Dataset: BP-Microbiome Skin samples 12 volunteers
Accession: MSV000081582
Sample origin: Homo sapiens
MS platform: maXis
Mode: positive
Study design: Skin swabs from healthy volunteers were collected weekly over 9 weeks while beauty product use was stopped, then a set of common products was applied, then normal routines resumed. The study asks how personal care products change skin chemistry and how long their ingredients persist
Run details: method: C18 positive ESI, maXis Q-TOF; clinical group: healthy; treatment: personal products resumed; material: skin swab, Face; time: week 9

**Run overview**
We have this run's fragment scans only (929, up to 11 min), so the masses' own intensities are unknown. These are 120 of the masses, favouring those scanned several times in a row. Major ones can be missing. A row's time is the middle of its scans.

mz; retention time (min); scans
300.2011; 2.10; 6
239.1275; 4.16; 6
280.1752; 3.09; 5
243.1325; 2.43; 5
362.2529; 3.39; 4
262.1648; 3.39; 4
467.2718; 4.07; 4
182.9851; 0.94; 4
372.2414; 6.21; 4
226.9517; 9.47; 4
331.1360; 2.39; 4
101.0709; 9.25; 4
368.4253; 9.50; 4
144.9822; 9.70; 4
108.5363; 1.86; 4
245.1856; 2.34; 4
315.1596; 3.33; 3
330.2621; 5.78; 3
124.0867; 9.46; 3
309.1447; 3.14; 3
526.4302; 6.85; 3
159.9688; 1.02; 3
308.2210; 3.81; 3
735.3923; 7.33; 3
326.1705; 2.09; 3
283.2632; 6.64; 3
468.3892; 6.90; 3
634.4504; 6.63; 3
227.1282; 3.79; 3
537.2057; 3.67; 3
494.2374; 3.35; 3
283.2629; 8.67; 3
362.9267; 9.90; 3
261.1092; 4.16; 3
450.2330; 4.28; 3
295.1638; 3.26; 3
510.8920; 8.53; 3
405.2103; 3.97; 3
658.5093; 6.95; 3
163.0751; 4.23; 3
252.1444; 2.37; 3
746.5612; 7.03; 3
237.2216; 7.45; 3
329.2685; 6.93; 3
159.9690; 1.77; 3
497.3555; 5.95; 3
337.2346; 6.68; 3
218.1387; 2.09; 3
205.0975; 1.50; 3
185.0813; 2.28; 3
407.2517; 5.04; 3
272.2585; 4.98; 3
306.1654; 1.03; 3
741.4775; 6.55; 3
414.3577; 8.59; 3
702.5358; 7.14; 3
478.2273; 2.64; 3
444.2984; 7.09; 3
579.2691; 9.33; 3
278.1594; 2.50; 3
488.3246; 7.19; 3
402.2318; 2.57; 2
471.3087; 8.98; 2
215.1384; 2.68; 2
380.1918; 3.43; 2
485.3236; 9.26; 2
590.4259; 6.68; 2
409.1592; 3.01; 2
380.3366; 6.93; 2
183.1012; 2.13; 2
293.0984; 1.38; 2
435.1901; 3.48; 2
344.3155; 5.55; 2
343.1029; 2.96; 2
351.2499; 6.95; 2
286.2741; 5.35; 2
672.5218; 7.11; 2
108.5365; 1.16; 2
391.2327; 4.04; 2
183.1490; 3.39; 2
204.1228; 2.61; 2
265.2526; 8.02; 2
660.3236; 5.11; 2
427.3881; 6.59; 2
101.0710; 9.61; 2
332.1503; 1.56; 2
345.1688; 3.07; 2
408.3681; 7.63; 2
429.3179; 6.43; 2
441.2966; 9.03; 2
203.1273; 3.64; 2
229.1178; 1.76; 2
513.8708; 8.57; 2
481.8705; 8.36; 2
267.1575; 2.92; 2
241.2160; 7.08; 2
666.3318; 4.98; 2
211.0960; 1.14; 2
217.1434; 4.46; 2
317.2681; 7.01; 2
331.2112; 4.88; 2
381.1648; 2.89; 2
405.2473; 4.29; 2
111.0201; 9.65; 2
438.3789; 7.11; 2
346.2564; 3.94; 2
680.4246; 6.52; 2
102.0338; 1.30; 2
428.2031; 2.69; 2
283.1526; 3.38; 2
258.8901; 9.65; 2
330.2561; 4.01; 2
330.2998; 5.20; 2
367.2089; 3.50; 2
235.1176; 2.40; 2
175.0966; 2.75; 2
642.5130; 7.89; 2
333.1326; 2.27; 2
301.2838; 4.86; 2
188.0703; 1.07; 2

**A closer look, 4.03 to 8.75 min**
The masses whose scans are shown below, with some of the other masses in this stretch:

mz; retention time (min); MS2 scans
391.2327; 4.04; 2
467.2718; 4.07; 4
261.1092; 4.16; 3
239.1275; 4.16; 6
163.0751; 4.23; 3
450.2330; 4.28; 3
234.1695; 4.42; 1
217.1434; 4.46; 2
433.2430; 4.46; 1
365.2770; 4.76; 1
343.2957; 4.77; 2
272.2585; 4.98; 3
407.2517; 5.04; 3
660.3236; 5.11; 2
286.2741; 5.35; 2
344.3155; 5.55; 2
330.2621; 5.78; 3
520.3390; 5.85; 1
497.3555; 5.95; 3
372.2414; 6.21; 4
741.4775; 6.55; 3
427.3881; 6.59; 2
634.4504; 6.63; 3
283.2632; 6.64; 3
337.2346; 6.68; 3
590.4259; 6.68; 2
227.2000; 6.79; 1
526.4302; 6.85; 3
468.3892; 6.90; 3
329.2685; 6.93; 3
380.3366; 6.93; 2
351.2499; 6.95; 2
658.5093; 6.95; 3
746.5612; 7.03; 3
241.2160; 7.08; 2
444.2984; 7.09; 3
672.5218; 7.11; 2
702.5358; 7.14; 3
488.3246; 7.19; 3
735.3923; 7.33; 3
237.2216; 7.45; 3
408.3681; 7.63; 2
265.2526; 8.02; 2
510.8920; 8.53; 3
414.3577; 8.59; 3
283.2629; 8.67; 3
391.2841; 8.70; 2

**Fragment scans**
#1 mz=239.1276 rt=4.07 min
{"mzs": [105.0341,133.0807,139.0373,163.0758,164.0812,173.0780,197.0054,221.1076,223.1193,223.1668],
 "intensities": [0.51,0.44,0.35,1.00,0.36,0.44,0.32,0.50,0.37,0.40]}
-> Ion formula C13H19O4+; adduct and structure open. This scan alone may not settle the call. Much of the strong signal is not assigned to this ion.

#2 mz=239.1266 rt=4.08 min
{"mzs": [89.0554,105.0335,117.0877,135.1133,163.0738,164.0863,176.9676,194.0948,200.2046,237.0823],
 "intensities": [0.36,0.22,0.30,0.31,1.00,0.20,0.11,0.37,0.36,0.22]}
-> Best ion formula, uncertain: C13H19O4+. This scan alone may not settle the call.

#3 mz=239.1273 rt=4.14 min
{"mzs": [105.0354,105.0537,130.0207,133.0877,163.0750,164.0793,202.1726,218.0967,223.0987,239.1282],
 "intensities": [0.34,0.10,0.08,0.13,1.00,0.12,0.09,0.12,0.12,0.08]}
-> Ion C13H19O4+, likely [M+H]+ of C13H18O4; structure open. Class: Benzene and substituted derivatives. This scan alone may not settle the call.
Structure candidates for C13H18O4 [M+H]+, most likely first:
- 1-(2-hydroxypropoxy)propan-2-yl benzoate, CC(O)COCC(C)OC(=O)c1ccccc1 0.17
- 1-(1-hydroxypropan-2-yloxy)propan-2-yl benzoate, CC(CO)OCC(C)OC(=O)c1ccccc1 0.08
- 2-(2-hydroxypropoxy)propyl benzoate, CC(O)COC(C)COC(=O)c1ccccc1 0.08
- 3-(3-hydroxypropoxy)propyl benzoate, O=C(OCCCOCCCO)c1ccccc1 0.05
- 2-(1-hydroxypropan-2-yloxy)propyl benzoate, CC(CO)OC(C)COC(=O)c1ccccc1 0.04
- none of these 0.58
Peaks:
- 105.0537 C4H9O3+
- 163.0750 C10H11O2+ (loss of C3H8O2)
- 239.1282 C13H19O4+ precursor

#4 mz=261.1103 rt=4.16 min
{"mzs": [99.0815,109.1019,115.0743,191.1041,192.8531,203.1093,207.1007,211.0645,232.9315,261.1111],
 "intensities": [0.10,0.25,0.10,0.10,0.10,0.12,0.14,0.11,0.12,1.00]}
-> Elutes with scan 3, and together they fit one molecule, C13H18O4, as [M+H]+ there and [M+Na]+ here. So this ion is probably C13H18NaO4+.
Peaks:
- 99.0815 C6H11O+
- 109.1019 C8H13+
- 115.0743 C6H11O2+
- 191.1041 C10H16NaO2+ (loss of C3H2O2)
- 261.1111 C13H18NaO4+ precursor

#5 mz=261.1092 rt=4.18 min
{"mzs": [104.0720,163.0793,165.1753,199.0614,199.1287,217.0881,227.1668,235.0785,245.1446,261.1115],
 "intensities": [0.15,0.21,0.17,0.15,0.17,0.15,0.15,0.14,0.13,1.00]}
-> Elutes with scan 3, and the two masses fit one molecule, C13H18O4, as [M+H]+ there and [M+Na]+ here. So this ion is probably C13H18NaO4+.

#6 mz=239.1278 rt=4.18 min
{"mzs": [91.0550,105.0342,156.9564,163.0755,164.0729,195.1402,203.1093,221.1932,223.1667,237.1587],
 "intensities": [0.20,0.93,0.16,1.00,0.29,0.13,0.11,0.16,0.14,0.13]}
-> Ion C13H19O4+, likely [M+H]+ of C13H18O4; structure open. This scan alone may not settle the call.
Peaks:
- 91.0550 C7H7+
- 105.0342 C7H5O+
- 163.0755 C10H11O2+ (loss of C3H8O2)

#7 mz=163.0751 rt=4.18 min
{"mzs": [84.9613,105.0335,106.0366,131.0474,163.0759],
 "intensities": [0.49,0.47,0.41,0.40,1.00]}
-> Best ion formula, uncertain: C10H11O2+. Possibly formed in the source.

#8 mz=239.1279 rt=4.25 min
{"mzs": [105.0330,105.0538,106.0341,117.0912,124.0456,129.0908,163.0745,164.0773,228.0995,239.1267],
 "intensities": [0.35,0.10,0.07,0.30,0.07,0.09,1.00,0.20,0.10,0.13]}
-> Ion C13H19O4+, likely [M+H]+ of C13H18O4; structure open. Class: Benzene and substituted derivatives.
Peaks:
- 105.0330 C7H5O+
- 105.0538 C4H9O3+
- 117.0912 C6H13O2+
- 129.0908 C7H13O2+
- 163.0745 C10H11O2+ (loss of C3H8O2)
- 239.1267 C13H19O4+ precursor

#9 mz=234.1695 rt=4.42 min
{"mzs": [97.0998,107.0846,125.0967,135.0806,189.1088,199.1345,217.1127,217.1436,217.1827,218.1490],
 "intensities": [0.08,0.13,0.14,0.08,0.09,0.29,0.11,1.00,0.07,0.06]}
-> Tentatively azelaic acid monoethyl ester, CCOC(=O)CCCCCCCC(=O)O (C11H20O4, [M+NH4]+).
Structure candidates for C11H20O4 [M+NH4]+, most likely first:
- azelaic acid monoethyl ester, CCOC(=O)CCCCCCCC(=O)O 0.60
- none of these 0.40
Peaks:
- 97.0998 C7H13+
- 107.0846 C8H11+
- 125.0967 C8H13O+
- 135.0806 C9H11O+
- 199.1345 C11H19O3+ (loss of H2O + NH3)
- 217.1436 C11H21O4+ (loss of NH3)

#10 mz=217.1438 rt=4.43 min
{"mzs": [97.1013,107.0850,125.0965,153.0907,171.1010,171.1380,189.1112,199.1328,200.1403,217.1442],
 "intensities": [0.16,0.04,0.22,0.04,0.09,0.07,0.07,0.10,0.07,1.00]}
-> Elutes with scan 9, and the two masses fit one molecule, C11H20O4, as [M+NH4]+ there and [M+H]+ here. So this ion is probably C11H21O4+.
Peaks:
- 97.1013 C7H13+
- 107.0850 C8H11+
- 125.0965 C8H13O+ (loss of C3H8O3)
- 153.0907 C9H13O2+
- 171.1010 C9H15O3+ (loss of C2H6O)
- 171.1380 C10H19O2+ (loss of CH2O2)
- 189.1112 C9H17O4+ (loss of C2H4)
- 199.1328 C11H19O3+ (loss of H2O)
- 217.1442 C11H21O4+ precursor

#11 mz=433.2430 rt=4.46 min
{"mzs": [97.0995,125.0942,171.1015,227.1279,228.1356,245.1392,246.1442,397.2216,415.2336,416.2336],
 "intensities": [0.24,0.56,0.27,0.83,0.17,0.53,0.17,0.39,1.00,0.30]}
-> Best ion formula, uncertain: C21H37O9+.
Peaks:
- 171.1015 C9H15O3+
- 227.1279 C12H19O4+
- 245.1392 C12H21O5+
- 397.2216 C21H33O7+ (loss of 2 H2O)
- 415.2336 C21H35O8+ (loss of H2O)

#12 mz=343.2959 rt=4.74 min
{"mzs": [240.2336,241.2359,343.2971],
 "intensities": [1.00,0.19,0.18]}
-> Ion formula C19H39N2O3+; adduct and structure open. Class: Carboxylic acids and derivatives.
Peaks:
- 240.2336 C15H30NO+
- 343.2971 C19H39N2O3+ precursor

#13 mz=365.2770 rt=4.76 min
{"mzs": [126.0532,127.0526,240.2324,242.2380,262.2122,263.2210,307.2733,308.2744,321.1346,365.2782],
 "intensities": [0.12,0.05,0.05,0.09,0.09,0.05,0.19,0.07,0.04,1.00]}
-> Tentatively Lauramidopropyl betaine, CCCCCCCCCCCC(=O)NCCC[N+](C)(C)CC(=O)[O-] or a related isomer (C19H38N2O3, [M+Na]+).

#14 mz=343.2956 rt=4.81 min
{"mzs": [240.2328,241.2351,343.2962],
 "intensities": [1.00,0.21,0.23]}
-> Elutes with scan 13, and together they fit one molecule, C19H38N2O3, as [M+Na]+ there and [M+H]+ here. The ion is then C19H39N2O3+.
Peaks:
- 240.2328 C15H30NO+
- 343.2962 C19H39N2O3+ precursor

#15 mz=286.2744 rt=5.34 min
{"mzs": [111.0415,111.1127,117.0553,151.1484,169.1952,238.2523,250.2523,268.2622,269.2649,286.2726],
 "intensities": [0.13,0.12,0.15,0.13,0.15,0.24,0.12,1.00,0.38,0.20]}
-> Ion formula C17H36NO2+; adduct and structure open.
Peaks:
- 151.1484 C11H19+
- 169.1952 C12H25+
- 238.2523 C16H32N+ (loss of CH4O2)
- 250.2523 C17H32N+ (loss of 2 H2O)
- 268.2622 C17H34NO+ (loss of H2O)
- 286.2726 C17H36NO2+ precursor

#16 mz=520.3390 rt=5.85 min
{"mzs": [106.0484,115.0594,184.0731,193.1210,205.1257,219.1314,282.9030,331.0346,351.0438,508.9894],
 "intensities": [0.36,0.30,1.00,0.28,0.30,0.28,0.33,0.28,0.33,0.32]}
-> [M+H]+ of LPC 18:2, C26H50NO7P (rule-based lipid annotation). The chain is known only by its carbons and double bonds.
Peaks:
- 106.0484 C3H8NO3+
- 184.0731 C5H15NO4P+
- 193.1210 C12H17O2+

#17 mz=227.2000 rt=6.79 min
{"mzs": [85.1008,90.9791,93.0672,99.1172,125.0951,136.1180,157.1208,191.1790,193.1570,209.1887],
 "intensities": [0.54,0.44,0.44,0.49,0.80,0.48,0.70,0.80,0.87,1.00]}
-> Ion formula C14H27O2+; adduct and structure open.
Peaks:
- 85.1008 C6H13+
- 99.1172 C7H15+
- 125.0951 C8H13O+
- 157.1208 C9H17O2+ (loss of C5H10)
- 191.1790 C14H23+ (loss of 2 H2O)
- 193.1570 C13H21O+
- 209.1887 C14H25O+ (loss of H2O)

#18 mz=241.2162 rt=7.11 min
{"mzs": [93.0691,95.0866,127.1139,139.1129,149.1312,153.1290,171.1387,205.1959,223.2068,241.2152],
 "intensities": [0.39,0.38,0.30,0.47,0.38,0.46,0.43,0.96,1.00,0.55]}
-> Ion formula C15H29O2+; adduct and structure open.
Peaks:
- 93.0691 C7H9+
- 95.0866 C7H11+
- 139.1129 C9H15O+
- 171.1387 C10H19O2+ (loss of C5H10)
- 205.1959 C15H25+ (loss of 2 H2O)
- 223.2068 C15H27O+ (loss of H2O)
- 241.2152 C15H29O2+ precursor

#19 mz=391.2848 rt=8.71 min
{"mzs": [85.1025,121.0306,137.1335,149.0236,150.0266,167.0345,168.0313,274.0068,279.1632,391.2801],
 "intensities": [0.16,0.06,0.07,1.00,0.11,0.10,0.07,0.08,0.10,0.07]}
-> Ion C24H39O4+, likely [M+H]+ of C24H38O4; structure open.
Structure candidates for C24H38O4 [M+H]+, most likely first:
- bis(4-methylheptan-3-yl) benzene-1,2-dicarboxylate, CCCC(C)C(CC)OC(=O)c1ccccc1C(=O)OC(CC)C(C)CCC 0.04
- CCCCCCC(C)OC(=O)c1ccccc1C(=O)OC(C)CCCCCC 0.04
- bis(6-methylheptan-2-yl) benzene-1,2-dicarboxylate, CC(C)CCCC(C)OC(=O)c1ccccc1C(=O)OC(C)CCCC(C)C 0.04
- none of these 0.88
Peaks:
- 85.1025 C6H13+
- 137.1335 C10H17+
- 149.0236 C8H5O3+
- 167.0345 C8H7O4+
- 391.2801 C24H39O4+ precursor

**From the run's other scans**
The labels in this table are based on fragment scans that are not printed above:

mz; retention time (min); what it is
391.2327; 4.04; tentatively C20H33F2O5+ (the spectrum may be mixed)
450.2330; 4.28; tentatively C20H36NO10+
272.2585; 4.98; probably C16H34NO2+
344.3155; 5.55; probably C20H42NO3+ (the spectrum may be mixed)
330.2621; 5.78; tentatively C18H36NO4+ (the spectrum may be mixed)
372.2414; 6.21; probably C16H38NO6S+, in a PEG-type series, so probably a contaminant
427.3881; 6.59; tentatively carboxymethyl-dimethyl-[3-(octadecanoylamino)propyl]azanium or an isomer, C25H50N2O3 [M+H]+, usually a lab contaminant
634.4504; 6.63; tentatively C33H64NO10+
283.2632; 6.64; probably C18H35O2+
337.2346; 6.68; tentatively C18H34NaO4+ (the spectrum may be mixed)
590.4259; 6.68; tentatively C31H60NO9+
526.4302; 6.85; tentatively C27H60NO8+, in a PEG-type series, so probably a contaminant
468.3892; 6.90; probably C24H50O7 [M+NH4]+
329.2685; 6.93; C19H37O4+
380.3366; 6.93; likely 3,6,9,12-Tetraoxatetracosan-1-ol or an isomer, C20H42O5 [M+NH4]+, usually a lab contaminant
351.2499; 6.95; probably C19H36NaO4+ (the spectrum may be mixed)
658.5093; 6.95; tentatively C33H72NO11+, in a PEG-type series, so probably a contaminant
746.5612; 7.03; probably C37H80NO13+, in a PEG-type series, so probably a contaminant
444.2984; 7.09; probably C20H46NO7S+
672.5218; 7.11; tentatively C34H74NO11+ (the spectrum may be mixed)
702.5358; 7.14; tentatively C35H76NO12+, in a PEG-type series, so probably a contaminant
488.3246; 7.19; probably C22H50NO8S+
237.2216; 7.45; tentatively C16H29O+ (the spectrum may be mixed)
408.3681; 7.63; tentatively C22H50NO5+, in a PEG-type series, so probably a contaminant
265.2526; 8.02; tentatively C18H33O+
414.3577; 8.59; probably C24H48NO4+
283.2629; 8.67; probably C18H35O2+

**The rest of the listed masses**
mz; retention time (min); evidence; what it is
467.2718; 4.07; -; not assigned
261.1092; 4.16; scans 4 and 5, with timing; probably [M+Na]+ of the molecule that gives 239.1275 (C13H18O4)
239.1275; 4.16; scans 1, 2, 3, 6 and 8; probably C13H18O4 [M+H]+
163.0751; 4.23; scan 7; tentatively C10H11O2+
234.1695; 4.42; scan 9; tentatively azelaic acid monoethyl ester, C11H20O4 [M+NH4]+
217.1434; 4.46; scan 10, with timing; probably [M+H]+ of the molecule that gives 234.1695 (tentatively azelaic acid monoethyl ester)
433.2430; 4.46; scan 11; tentatively C21H37O9+
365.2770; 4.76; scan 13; tentatively Lauramidopropyl betaine or an isomer, C19H38N2O3 [M+Na]+, usually a lab contaminant
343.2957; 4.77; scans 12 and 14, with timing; probably [M+H]+ of the molecule that gives 365.2770 (tentatively Lauramidopropyl betaine or an isomer), usually a lab contaminant
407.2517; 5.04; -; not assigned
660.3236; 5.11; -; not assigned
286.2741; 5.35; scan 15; C17H36NO2+
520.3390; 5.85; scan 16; LPC 18:2, C26H50NO7P [M+H]+
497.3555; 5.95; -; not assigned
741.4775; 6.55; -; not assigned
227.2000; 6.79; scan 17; C14H27O2+
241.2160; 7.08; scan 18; C15H29O2+
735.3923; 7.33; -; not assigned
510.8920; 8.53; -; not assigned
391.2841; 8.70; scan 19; probably C24H38O4 [M+H]+

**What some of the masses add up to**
- At 4.16 min, 2 masses probably come from one molecule, C13H18O4: 239.1275 [M+H]+ and 261.1092 [M+Na]+.
- At 4.42 min, 2 masses probably come from one molecule, tentatively azelaic acid monoethyl ester (C11H20O4): 234.1695 [M+NH4]+ and 217.1434 [M+H]+.
- At 4.76 min, 2 masses probably come from one molecule, tentatively Lauramidopropyl betaine or an isomer (C19H38N2O3), usually a lab contaminant: 365.2770 [M+Na]+ and 343.2957 [M+H]+.